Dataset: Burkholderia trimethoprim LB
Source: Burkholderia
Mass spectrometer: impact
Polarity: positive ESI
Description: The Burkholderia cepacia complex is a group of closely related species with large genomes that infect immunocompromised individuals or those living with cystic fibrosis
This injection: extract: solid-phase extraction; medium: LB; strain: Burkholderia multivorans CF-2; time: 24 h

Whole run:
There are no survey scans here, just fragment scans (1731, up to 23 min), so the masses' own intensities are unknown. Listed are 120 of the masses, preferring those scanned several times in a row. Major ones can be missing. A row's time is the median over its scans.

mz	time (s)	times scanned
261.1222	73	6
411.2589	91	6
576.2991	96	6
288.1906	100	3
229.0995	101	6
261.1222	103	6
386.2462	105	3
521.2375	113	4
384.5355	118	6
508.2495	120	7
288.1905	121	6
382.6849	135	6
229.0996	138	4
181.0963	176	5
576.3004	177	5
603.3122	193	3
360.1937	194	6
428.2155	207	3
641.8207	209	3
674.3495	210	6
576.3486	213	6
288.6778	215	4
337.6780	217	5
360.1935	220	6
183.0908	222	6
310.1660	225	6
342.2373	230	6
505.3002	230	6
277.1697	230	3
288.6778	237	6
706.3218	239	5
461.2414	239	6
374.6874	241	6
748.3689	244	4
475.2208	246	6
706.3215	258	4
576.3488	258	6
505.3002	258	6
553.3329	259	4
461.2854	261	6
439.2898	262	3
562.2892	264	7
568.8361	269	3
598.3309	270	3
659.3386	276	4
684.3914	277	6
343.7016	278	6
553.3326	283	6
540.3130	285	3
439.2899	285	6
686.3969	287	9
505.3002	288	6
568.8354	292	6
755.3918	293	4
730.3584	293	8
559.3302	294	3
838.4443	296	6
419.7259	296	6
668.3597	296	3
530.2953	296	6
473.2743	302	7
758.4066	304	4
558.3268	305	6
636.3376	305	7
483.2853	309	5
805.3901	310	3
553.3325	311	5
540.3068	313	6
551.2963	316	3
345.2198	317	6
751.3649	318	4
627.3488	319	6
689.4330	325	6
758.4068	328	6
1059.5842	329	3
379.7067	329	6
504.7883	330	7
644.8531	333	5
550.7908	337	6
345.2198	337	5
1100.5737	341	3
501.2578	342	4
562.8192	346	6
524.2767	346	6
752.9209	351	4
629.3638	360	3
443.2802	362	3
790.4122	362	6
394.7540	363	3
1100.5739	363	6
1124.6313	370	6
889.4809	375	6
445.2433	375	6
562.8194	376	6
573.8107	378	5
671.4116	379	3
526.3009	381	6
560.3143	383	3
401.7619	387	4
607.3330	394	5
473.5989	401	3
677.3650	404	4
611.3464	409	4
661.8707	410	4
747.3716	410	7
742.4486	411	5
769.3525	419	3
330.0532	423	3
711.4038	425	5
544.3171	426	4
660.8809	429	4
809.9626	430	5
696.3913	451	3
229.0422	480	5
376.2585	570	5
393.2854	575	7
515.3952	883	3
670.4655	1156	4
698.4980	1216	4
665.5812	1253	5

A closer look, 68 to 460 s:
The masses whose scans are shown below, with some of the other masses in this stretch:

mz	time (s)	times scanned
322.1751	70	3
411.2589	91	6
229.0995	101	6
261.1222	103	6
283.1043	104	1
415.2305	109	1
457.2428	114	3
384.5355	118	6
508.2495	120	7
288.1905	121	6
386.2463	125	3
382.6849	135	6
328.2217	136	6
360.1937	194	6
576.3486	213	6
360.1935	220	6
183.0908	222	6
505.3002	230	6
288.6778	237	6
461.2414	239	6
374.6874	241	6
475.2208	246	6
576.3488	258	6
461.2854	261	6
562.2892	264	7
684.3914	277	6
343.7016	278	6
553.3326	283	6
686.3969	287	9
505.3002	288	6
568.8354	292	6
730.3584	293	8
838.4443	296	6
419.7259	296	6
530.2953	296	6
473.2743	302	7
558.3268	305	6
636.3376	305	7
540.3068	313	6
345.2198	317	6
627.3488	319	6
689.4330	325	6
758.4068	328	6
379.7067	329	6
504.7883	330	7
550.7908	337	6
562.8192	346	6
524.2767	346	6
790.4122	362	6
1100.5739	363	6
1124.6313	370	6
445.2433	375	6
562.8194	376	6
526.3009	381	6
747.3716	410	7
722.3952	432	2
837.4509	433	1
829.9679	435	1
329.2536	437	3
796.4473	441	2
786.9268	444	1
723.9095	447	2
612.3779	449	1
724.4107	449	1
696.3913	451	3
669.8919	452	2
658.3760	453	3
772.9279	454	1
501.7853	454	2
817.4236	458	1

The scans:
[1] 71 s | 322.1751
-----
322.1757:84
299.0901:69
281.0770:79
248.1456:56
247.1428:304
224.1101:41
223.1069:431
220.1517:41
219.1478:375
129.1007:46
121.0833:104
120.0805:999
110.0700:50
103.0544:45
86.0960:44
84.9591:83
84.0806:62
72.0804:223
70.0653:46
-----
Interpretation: [M+H]+ of C16H23N3O4; probably Val-Phe-Gly, CC(C)C(N)C(=O)NC(Cc1ccccc1)C(=O)NCC(=O)O or a near isomer. (p = 0.77). Class: Polypeptides.
Peak assignments:
  322.1757: C16H24N3O4+ (precursor)
  247.1428: C14H19N2O2+ (C2H5NO2 lost)
  223.1069: C11H15N2O3+ (C5H9NO lost)
  219.1478: C13H19N2O+
  103.0544: C8H7+
  86.0960: C5H12N+
  84.0806: C5H10N+
  72.0804: C4H10N+
  70.0653: C4H8N+

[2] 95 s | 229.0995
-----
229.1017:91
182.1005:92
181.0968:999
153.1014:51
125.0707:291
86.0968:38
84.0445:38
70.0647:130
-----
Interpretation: [M+H]+ of C10H16N2O2S; a weak lead is cyclo(methionylpropyl), CSCCC1NC(=O)C2CCCN2C1=O or something close to it. (p = 0.60).
Peak assignments:
  229.1017: C10H17N2O2S+ (precursor)
  181.0968: C9H13N2O2+ (CH4S lost)
  153.1014: C8H13N2O+ (C2H4OS lost)
  125.0707: C6H9N2O+
  70.0647: C4H8N+

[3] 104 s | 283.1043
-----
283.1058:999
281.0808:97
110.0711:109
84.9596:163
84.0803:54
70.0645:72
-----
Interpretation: Ion formula probably C14H16N2NaO3+. A better scan would help confirm this.

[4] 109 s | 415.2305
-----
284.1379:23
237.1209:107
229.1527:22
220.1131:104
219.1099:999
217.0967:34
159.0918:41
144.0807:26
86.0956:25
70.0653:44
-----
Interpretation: Ion formula probably C20H32N4NaO4+. (p = 0.80).
Peak assignments:
  237.1209: C10H18N2NaO3+
  219.1099: C10H16N2NaO2+
  159.0918: C10H11N2+
  70.0653: C4H8N+

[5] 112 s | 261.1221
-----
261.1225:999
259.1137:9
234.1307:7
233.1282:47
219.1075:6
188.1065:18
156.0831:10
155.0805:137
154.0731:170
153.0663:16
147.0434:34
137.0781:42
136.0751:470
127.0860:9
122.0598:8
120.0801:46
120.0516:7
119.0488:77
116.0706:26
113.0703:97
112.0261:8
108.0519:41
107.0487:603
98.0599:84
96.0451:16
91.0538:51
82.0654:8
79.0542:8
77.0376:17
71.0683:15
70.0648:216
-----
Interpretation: Putatively cyclo(tyrosyl-prolyl) (C14H16N2O3, [M+H]+): c1(CC2N=C(O)C3CCCN3C2=O)ccc(O)cc1.
Peak assignments:
  261.1225: C14H17N2O3+ (precursor)
  233.1282: C13H17N2O2+ (CO lost)
  188.1065: C12H14NO+ (C2H3NO2 lost)
  155.0805: C7H11N2O2+ from *C1N=C(O)C2CCCN2C1=O
  154.0731: C7H10N2O2+•
  153.0663: C7H9N2O2+ from *C1N=C(O)C2CCCN2C1=O
  147.0434: C9H7O2+
  136.0751: C8H10NO+ tyrosine immonium
  127.0860: C6H11N2O+
  119.0488: C8H7O+
  113.0703: C5H9N2O+
  107.0487: C7H7O+ hydroxybenzyl
  98.0599: C5H8NO+
  91.0538: C7H7+ benzyl/tropylium
  79.0542: C6H7+
  70.0648: C4H8N+ pyrrolinium (proline/pyrrolidine immonium)

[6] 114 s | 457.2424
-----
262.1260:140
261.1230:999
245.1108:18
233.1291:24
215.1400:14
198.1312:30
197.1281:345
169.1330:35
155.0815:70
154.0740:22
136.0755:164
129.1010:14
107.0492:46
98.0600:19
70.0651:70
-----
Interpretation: [M+H]+ of C24H32N4O5; a weak lead is Mabetailiamide, CC(C)C1NC(=O)C2CCCN2C(=O)C(Cc2ccc(O)cc2)NC(=O)C2CCCN2C1=O or something close to it. (p = 0.60). Class: Carboxylic acids and derivatives.
Peak assignments:
  261.1230: C14H17N2O3+
  197.1281: C10H17N2O2+
  155.0815: C7H11N2O2+
  136.0755: C8H10NO+
  107.0492: C7H7O+
  70.0651: C4H8N+

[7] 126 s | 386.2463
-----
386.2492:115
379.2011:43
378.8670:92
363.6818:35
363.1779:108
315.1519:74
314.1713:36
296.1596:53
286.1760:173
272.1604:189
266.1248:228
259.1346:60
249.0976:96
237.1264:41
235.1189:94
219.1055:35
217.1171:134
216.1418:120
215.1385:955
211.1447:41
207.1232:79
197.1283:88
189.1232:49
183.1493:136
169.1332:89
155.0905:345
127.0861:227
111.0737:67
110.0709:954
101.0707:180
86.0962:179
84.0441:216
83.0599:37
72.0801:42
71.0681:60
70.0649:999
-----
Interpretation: C18H33N4O5+; most likely C18H32N4O5 as [M+H]+. No structure assigned. (p = 0.87) Class: Polypeptides. The selected precursor is its M+1 isotope peak.

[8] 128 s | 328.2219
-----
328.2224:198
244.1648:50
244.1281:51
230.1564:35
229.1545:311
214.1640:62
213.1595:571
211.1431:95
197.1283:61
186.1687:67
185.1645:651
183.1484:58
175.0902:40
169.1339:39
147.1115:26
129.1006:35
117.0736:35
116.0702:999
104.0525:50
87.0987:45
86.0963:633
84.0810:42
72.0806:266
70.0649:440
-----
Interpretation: C16H30N3O4+; most likely C16H29N3O4 as [M+H]+. No structure assigned. (p = 0.98). Class: Carboxylic acids and derivatives.
Candidates for C16H29N3O4 [M+H]+, with the chance of each:
  Ile-Val-Pro, CCC(C)C(N)C(=O)NC(C(=O)N1CCCC1C(=O)O)C(C)C: 10%
  Val-Ile-Pro, CCC(C)C(NC(=O)C(N)C(C)C)C(=O)N1CCCC1C(=O)O: 8%
  Leu-Val-Pro, CC(C)CC(N)C(=O)NC(C(=O)N1CCCC1C(=O)O)C(C)C: 6%
  Val-Leu-Pro, CC(C)CC(NC(=O)C(N)C(C)C)C(=O)N1CCCC1C(=O)O: 4%
  other: 72%
Peak assignments:
  328.2224: C16H30N3O4+ (precursor)
  244.1648: C11H22N3O3+ (C5H8O lost)
  244.1281: C10H18N3O4+ (C6H12 lost)
  213.1595: C11H21N2O2+
  211.1431: C11H19N2O2+
  197.1283: C10H17N2O2+
  185.1645: C10H21N2O+
  116.0702: C5H10NO2+
  86.0963: C5H12N+
  84.0810: C5H10N+
  72.0806: C4H10N+
  70.0649: C4H8N+

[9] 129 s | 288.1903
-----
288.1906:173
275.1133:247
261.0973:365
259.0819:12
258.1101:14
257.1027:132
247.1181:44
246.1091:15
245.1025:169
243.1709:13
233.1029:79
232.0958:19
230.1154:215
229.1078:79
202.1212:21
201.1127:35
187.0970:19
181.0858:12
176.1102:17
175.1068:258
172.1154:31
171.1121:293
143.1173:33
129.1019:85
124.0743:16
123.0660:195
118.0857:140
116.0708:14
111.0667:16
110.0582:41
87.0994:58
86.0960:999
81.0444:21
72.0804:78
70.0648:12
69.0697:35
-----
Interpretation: Ion formula probably C13H26N3O4+. (p = 0.72).
Candidates for C13H25N3O4 [M+H]+, with the chance of each:
  Leu-Gly-Val, CC(C)CC(N)C(=O)NCC(=O)NC(C(=O)O)C(C)C: 12%
  Ile-Gly-Val, CCC(C)C(N)C(=O)NCC(=O)NC(C(=O)O)C(C)C: 9%
  other: 79%
Peak assignments:
  288.1906: C13H26N3O4+ (precursor)
  175.1068: C7H15N2O3+
  171.1121: C8H15N2O2+
  129.1019: C6H13N2O+
  118.0857: C5H12NO2+
  86.0960: C5H12N+
  72.0804: C4H10N+

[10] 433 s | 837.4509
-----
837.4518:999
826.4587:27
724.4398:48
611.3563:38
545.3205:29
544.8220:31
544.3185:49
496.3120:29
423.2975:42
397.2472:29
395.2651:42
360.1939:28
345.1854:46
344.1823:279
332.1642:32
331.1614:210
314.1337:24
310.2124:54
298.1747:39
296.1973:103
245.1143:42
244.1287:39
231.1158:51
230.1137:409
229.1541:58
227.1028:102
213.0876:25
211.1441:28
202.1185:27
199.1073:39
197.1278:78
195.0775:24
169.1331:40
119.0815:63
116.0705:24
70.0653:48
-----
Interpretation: Small ions: 116.0705 C5H10NO2+, 70.0653 C4H8N+.

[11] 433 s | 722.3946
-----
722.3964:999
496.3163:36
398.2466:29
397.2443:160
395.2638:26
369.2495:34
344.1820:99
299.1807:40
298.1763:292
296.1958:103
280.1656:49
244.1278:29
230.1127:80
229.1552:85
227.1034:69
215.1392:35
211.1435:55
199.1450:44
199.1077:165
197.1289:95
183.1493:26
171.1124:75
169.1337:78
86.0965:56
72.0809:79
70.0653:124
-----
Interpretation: Small ions: 169.1337 C9H17N2O+, 86.0965 C5H12N+, 72.0809 C4H10N+, 70.0653 C4H8N+.

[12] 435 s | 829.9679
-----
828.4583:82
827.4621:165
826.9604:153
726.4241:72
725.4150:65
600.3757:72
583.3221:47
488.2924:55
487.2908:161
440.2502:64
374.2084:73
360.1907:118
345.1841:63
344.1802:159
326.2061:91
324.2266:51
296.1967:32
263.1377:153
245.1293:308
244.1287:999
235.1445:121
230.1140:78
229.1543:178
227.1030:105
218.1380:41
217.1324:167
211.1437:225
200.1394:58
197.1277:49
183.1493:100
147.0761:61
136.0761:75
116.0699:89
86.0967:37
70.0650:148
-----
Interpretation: Small ions: 147.0761 C5H11N2O3+, 136.0761 C8H10NO+, 116.0699 C5H10NO2+, 70.0650 C4H8N+.

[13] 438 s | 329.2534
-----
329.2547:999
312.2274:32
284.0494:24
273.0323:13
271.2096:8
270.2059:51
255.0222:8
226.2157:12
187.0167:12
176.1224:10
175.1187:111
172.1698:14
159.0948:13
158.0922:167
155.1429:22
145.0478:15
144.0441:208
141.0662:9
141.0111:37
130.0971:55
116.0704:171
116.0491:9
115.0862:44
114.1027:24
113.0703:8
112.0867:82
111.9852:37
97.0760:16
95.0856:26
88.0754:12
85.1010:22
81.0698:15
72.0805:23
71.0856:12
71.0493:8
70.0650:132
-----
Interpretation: [M+H]+ of C16H32N4O3; a weak lead is C10:0 N-Acyl Arginine, CCCCCCCCCC(=O)NC(CCCNC(=N)N)C(=O)O or something close to it. This structure is predicted, not taken from a compound database. (p = 0.50). Class: Carboxylic acids and derivatives.
Peak assignments:
  329.2547: C16H33N4O3+ (precursor)
  312.2274: C16H30N3O3+ (NH3 lost)
  270.2059: C15H28NO3+ (CH5N3 lost)
  226.2157: C14H28NO+
  175.1187: C6H15N4O2+
  172.1698: C10H22NO+
  158.0922: C6H12N3O2+
  155.1429: C10H19O+
  144.0441: C9H6NO+
  141.0662: C6H9N2O2+
  130.0971: C5H12N3O+
  116.0704: C5H10NO2+
  116.0491: C8H6N+
  115.0862: C5H11N2O+
  114.1027: C5H12N3+
  112.0867: C5H10N3+
  97.0760: C5H9N2+
  95.0856: C7H11+
  88.0754: C4H10NO+
  85.1010: C6H13+
  81.0698: C6H9+
  72.0805: C4H10N+
  71.0856: C5H11+
  71.0493: C4H7O+
  70.0650: C4H8N+

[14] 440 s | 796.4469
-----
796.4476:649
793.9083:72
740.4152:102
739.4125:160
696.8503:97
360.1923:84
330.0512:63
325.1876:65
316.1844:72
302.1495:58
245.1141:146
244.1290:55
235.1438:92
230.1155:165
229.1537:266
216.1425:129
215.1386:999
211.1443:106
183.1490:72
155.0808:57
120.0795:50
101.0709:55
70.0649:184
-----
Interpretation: Small ions: 101.0709 C4H9N2O+, 70.0649 C4H8N+.

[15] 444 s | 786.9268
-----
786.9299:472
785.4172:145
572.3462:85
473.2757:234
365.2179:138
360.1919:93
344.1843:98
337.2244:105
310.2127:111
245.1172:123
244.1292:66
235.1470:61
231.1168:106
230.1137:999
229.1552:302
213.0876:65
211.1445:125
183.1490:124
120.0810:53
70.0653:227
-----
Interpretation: Small ions: 70.0653 C4H8N+.

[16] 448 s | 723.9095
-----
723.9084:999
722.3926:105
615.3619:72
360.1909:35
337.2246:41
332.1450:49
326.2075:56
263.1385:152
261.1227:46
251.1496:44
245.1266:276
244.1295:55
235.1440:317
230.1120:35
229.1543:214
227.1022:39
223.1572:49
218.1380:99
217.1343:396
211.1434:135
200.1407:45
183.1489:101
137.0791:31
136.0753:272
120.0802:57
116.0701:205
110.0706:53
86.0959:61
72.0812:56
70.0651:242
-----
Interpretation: Small ions: 116.0701 C5H10NO2+, 110.0706 C5H8N3+, 86.0959 C5H12N+, 72.0812 C4H10N+, 70.0651 C4H8N+.

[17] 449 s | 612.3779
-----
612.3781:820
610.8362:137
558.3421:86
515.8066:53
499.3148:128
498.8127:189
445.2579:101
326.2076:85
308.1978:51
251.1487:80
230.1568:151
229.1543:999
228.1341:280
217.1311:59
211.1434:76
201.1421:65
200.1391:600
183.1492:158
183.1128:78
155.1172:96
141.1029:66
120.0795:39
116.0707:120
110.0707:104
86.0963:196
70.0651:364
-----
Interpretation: Small ions: 116.0707 C5H10NO2+, 110.0707 C5H8N3+, 86.0963 C5H12N+, 70.0651 C4H8N+.

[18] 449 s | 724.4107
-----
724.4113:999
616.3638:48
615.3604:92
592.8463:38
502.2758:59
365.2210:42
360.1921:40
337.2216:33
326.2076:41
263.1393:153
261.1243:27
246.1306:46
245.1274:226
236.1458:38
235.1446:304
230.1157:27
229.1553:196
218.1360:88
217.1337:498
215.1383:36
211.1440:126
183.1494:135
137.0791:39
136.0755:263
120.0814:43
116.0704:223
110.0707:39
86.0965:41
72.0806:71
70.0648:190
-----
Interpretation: Small ions: 136.0755 C8H10NO+, 116.0704 C5H10NO2+, 110.0707 C5H8N3+, 86.0965 C5H12N+, 72.0806 C4H10N+, 70.0648 C4H8N+.

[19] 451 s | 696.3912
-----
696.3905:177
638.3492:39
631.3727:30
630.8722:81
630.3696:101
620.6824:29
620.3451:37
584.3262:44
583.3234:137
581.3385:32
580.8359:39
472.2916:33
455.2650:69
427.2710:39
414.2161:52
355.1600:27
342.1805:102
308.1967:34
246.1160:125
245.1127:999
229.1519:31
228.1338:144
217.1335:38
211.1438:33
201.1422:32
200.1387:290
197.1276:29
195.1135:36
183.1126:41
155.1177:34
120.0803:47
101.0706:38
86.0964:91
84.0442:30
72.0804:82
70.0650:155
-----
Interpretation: Small ions: 86.0964 C5H12N+, 72.0804 C4H10N+, 70.0650 C4H8N+.

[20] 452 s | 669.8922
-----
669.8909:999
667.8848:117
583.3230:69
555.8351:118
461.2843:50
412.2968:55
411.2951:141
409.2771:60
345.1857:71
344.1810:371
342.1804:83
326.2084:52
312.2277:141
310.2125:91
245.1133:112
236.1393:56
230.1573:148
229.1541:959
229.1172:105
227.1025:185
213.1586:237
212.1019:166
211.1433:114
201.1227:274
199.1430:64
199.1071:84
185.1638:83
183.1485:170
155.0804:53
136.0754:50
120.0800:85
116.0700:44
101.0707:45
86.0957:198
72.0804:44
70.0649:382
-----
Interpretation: Small ions: 86.0957 C5H12N+, 70.0649 C4H8N+.

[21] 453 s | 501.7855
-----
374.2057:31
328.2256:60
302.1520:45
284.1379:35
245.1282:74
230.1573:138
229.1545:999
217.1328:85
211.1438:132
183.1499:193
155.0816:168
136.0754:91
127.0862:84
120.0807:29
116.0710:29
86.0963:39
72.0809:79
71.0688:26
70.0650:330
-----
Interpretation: Small ions: 72.0809 C4H10N+, 70.0650 C4H8N+.

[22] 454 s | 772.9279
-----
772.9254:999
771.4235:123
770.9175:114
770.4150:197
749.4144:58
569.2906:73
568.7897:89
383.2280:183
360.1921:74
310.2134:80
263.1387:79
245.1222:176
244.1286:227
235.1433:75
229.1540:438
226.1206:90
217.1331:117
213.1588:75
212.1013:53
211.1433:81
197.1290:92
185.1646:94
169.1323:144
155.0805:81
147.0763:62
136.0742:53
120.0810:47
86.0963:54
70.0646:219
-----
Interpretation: Small ions: 86.0963 C5H12N+, 70.0646 C4H8N+.

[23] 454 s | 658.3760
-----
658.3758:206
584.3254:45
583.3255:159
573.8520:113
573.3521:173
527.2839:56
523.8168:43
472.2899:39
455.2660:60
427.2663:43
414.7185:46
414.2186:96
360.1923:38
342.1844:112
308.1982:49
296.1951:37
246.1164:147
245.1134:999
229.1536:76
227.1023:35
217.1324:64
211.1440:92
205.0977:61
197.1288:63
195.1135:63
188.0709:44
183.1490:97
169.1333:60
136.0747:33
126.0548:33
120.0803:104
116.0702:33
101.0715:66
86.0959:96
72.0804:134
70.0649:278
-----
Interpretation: Small ions: 101.0715 C4H9N2O+, 86.0959 C5H12N+, 72.0804 C4H10N+, 70.0649 C4H8N+.

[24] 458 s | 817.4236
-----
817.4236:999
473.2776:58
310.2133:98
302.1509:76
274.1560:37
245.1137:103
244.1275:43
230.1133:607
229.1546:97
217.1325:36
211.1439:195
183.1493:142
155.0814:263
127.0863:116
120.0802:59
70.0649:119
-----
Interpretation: Small ions: 70.0649 C4H8N+.

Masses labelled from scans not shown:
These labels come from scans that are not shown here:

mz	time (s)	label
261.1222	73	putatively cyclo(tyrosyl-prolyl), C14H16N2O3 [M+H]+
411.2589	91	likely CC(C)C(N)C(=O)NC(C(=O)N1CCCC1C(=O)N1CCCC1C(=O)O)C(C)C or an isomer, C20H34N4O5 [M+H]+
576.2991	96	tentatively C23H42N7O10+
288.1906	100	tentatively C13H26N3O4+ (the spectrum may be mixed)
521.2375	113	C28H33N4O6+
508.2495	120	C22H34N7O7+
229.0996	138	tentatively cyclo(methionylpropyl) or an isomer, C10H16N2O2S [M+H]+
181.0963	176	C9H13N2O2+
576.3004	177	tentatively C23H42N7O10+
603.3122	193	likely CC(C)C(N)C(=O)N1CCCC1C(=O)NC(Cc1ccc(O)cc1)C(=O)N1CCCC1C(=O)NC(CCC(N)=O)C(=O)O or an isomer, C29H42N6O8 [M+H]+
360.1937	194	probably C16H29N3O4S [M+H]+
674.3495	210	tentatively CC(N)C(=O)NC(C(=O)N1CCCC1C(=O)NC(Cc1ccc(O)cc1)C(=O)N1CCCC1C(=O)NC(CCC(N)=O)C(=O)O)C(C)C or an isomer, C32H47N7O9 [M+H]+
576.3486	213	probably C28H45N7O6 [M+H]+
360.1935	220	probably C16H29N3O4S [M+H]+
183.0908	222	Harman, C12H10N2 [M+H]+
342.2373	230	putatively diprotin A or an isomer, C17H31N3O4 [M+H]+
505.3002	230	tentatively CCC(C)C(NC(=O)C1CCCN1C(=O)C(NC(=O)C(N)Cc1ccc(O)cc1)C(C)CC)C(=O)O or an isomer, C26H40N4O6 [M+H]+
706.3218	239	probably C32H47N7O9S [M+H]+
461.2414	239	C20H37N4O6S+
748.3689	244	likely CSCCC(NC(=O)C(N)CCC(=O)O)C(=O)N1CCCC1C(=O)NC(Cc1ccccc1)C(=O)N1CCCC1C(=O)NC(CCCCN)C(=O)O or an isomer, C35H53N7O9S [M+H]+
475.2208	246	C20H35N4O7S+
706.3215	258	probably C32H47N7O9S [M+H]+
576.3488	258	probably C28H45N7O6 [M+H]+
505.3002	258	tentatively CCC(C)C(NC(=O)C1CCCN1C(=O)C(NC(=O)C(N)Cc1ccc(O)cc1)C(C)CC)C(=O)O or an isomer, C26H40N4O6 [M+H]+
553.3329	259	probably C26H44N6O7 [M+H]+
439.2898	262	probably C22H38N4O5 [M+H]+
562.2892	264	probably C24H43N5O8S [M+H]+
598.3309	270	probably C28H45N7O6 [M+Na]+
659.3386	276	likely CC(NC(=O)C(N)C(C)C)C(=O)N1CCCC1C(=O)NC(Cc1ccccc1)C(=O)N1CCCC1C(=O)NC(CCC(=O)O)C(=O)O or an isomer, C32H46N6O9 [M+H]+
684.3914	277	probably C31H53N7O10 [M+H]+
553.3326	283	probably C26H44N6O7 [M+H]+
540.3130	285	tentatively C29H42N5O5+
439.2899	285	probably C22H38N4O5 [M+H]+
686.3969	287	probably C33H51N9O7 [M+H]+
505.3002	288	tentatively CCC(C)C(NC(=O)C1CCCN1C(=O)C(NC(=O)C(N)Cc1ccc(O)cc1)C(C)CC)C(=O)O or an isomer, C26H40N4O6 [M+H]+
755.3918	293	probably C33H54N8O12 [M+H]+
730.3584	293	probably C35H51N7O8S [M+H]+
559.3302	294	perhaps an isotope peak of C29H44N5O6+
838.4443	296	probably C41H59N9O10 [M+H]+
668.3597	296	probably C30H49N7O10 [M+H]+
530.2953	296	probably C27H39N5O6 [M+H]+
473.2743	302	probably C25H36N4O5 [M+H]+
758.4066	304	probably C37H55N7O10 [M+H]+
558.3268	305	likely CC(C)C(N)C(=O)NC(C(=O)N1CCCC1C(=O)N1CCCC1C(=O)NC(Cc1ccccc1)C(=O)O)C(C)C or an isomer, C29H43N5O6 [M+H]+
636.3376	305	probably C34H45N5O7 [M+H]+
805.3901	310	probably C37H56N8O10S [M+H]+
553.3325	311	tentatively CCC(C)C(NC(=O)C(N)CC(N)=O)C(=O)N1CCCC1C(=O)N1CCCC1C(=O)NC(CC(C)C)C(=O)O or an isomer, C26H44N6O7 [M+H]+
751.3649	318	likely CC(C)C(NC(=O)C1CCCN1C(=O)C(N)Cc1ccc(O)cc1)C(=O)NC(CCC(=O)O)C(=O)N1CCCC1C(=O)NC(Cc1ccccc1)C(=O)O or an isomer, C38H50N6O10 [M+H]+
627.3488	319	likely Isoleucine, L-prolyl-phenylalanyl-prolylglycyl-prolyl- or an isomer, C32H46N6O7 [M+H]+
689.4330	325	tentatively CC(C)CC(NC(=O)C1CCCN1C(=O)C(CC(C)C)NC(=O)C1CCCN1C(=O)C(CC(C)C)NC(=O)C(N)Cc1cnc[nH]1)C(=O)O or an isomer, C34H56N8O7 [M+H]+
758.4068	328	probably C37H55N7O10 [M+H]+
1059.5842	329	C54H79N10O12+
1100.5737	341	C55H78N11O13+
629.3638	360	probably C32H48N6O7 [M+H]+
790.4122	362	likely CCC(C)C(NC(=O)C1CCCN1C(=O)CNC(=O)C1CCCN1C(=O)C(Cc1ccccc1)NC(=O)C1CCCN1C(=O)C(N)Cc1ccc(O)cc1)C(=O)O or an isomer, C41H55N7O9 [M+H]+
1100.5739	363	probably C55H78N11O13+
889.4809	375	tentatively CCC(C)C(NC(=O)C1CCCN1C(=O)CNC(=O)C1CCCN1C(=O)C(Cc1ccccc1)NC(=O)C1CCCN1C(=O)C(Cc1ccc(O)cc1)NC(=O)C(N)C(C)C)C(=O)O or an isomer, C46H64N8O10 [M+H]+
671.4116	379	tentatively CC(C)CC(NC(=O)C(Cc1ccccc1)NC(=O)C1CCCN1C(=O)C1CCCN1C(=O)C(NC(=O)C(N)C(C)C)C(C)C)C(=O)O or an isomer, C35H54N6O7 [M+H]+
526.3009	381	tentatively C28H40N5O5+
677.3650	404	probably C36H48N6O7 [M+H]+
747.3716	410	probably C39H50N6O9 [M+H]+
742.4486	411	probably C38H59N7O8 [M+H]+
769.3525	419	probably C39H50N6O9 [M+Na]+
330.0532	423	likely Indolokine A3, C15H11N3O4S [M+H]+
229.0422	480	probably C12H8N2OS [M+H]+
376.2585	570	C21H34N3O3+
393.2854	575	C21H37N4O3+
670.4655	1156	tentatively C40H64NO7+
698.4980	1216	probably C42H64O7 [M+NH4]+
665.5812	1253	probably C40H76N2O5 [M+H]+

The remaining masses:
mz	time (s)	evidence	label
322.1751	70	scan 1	likely Val-Phe-Gly or an isomer, C16H23N3O4 [M+H]+
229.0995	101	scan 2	tentatively cyclo(methionylpropyl) or an isomer, C10H16N2O2S [M+H]+
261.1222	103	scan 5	putatively cyclo(tyrosyl-prolyl), C14H16N2O3 [M+H]+
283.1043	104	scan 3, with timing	probably [M+Na]+ of the molecule that gives 261.1222 (putatively cyclo(tyrosyl-prolyl))
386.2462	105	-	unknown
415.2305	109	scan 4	tentatively C20H32N4NaO4+
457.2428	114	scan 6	tentatively Mabetailiamide or an isomer, C24H32N4O5 [M+H]+
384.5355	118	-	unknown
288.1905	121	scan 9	tentatively C13H26N3O4+
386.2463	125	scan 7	perhaps an isotope peak of C18H33N4O5+
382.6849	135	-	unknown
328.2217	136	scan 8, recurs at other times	probably C16H29N3O4 [M+H]+ (perhaps background, or a peak's tail)
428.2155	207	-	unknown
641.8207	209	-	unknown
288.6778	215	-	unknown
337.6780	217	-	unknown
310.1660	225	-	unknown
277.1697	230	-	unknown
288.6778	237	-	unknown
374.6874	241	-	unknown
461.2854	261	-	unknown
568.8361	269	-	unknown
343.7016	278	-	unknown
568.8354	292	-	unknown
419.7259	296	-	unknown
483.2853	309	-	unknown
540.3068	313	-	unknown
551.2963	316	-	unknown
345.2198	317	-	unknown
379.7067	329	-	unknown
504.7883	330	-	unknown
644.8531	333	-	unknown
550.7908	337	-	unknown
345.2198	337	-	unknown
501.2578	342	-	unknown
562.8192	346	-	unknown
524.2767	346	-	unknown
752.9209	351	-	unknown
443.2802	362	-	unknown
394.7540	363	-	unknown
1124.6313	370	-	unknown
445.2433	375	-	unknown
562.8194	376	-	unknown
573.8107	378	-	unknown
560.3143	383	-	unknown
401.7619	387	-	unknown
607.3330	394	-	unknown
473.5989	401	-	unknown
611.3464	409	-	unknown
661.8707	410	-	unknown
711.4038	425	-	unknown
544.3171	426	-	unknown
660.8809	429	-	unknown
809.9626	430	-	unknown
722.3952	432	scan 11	unknown
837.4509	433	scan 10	unknown
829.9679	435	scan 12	unknown
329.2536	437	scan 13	tentatively C10:0 N-Acyl Arginine or an isomer, C16H32N4O3 [M+H]+
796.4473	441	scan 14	unknown
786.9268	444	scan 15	unknown
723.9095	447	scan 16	unknown
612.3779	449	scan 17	unknown
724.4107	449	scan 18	unknown
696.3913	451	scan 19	unknown
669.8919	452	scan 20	unknown
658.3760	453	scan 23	unknown
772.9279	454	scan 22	unknown
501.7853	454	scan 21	unknown
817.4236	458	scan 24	unknown
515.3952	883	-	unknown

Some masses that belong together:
- At 103 s, 2 masses probably come from one molecule, putatively cyclo(tyrosyl-prolyl) (C14H16N2O3): 261.1222 [M+H]+ and 283.1043 [M+Na]+.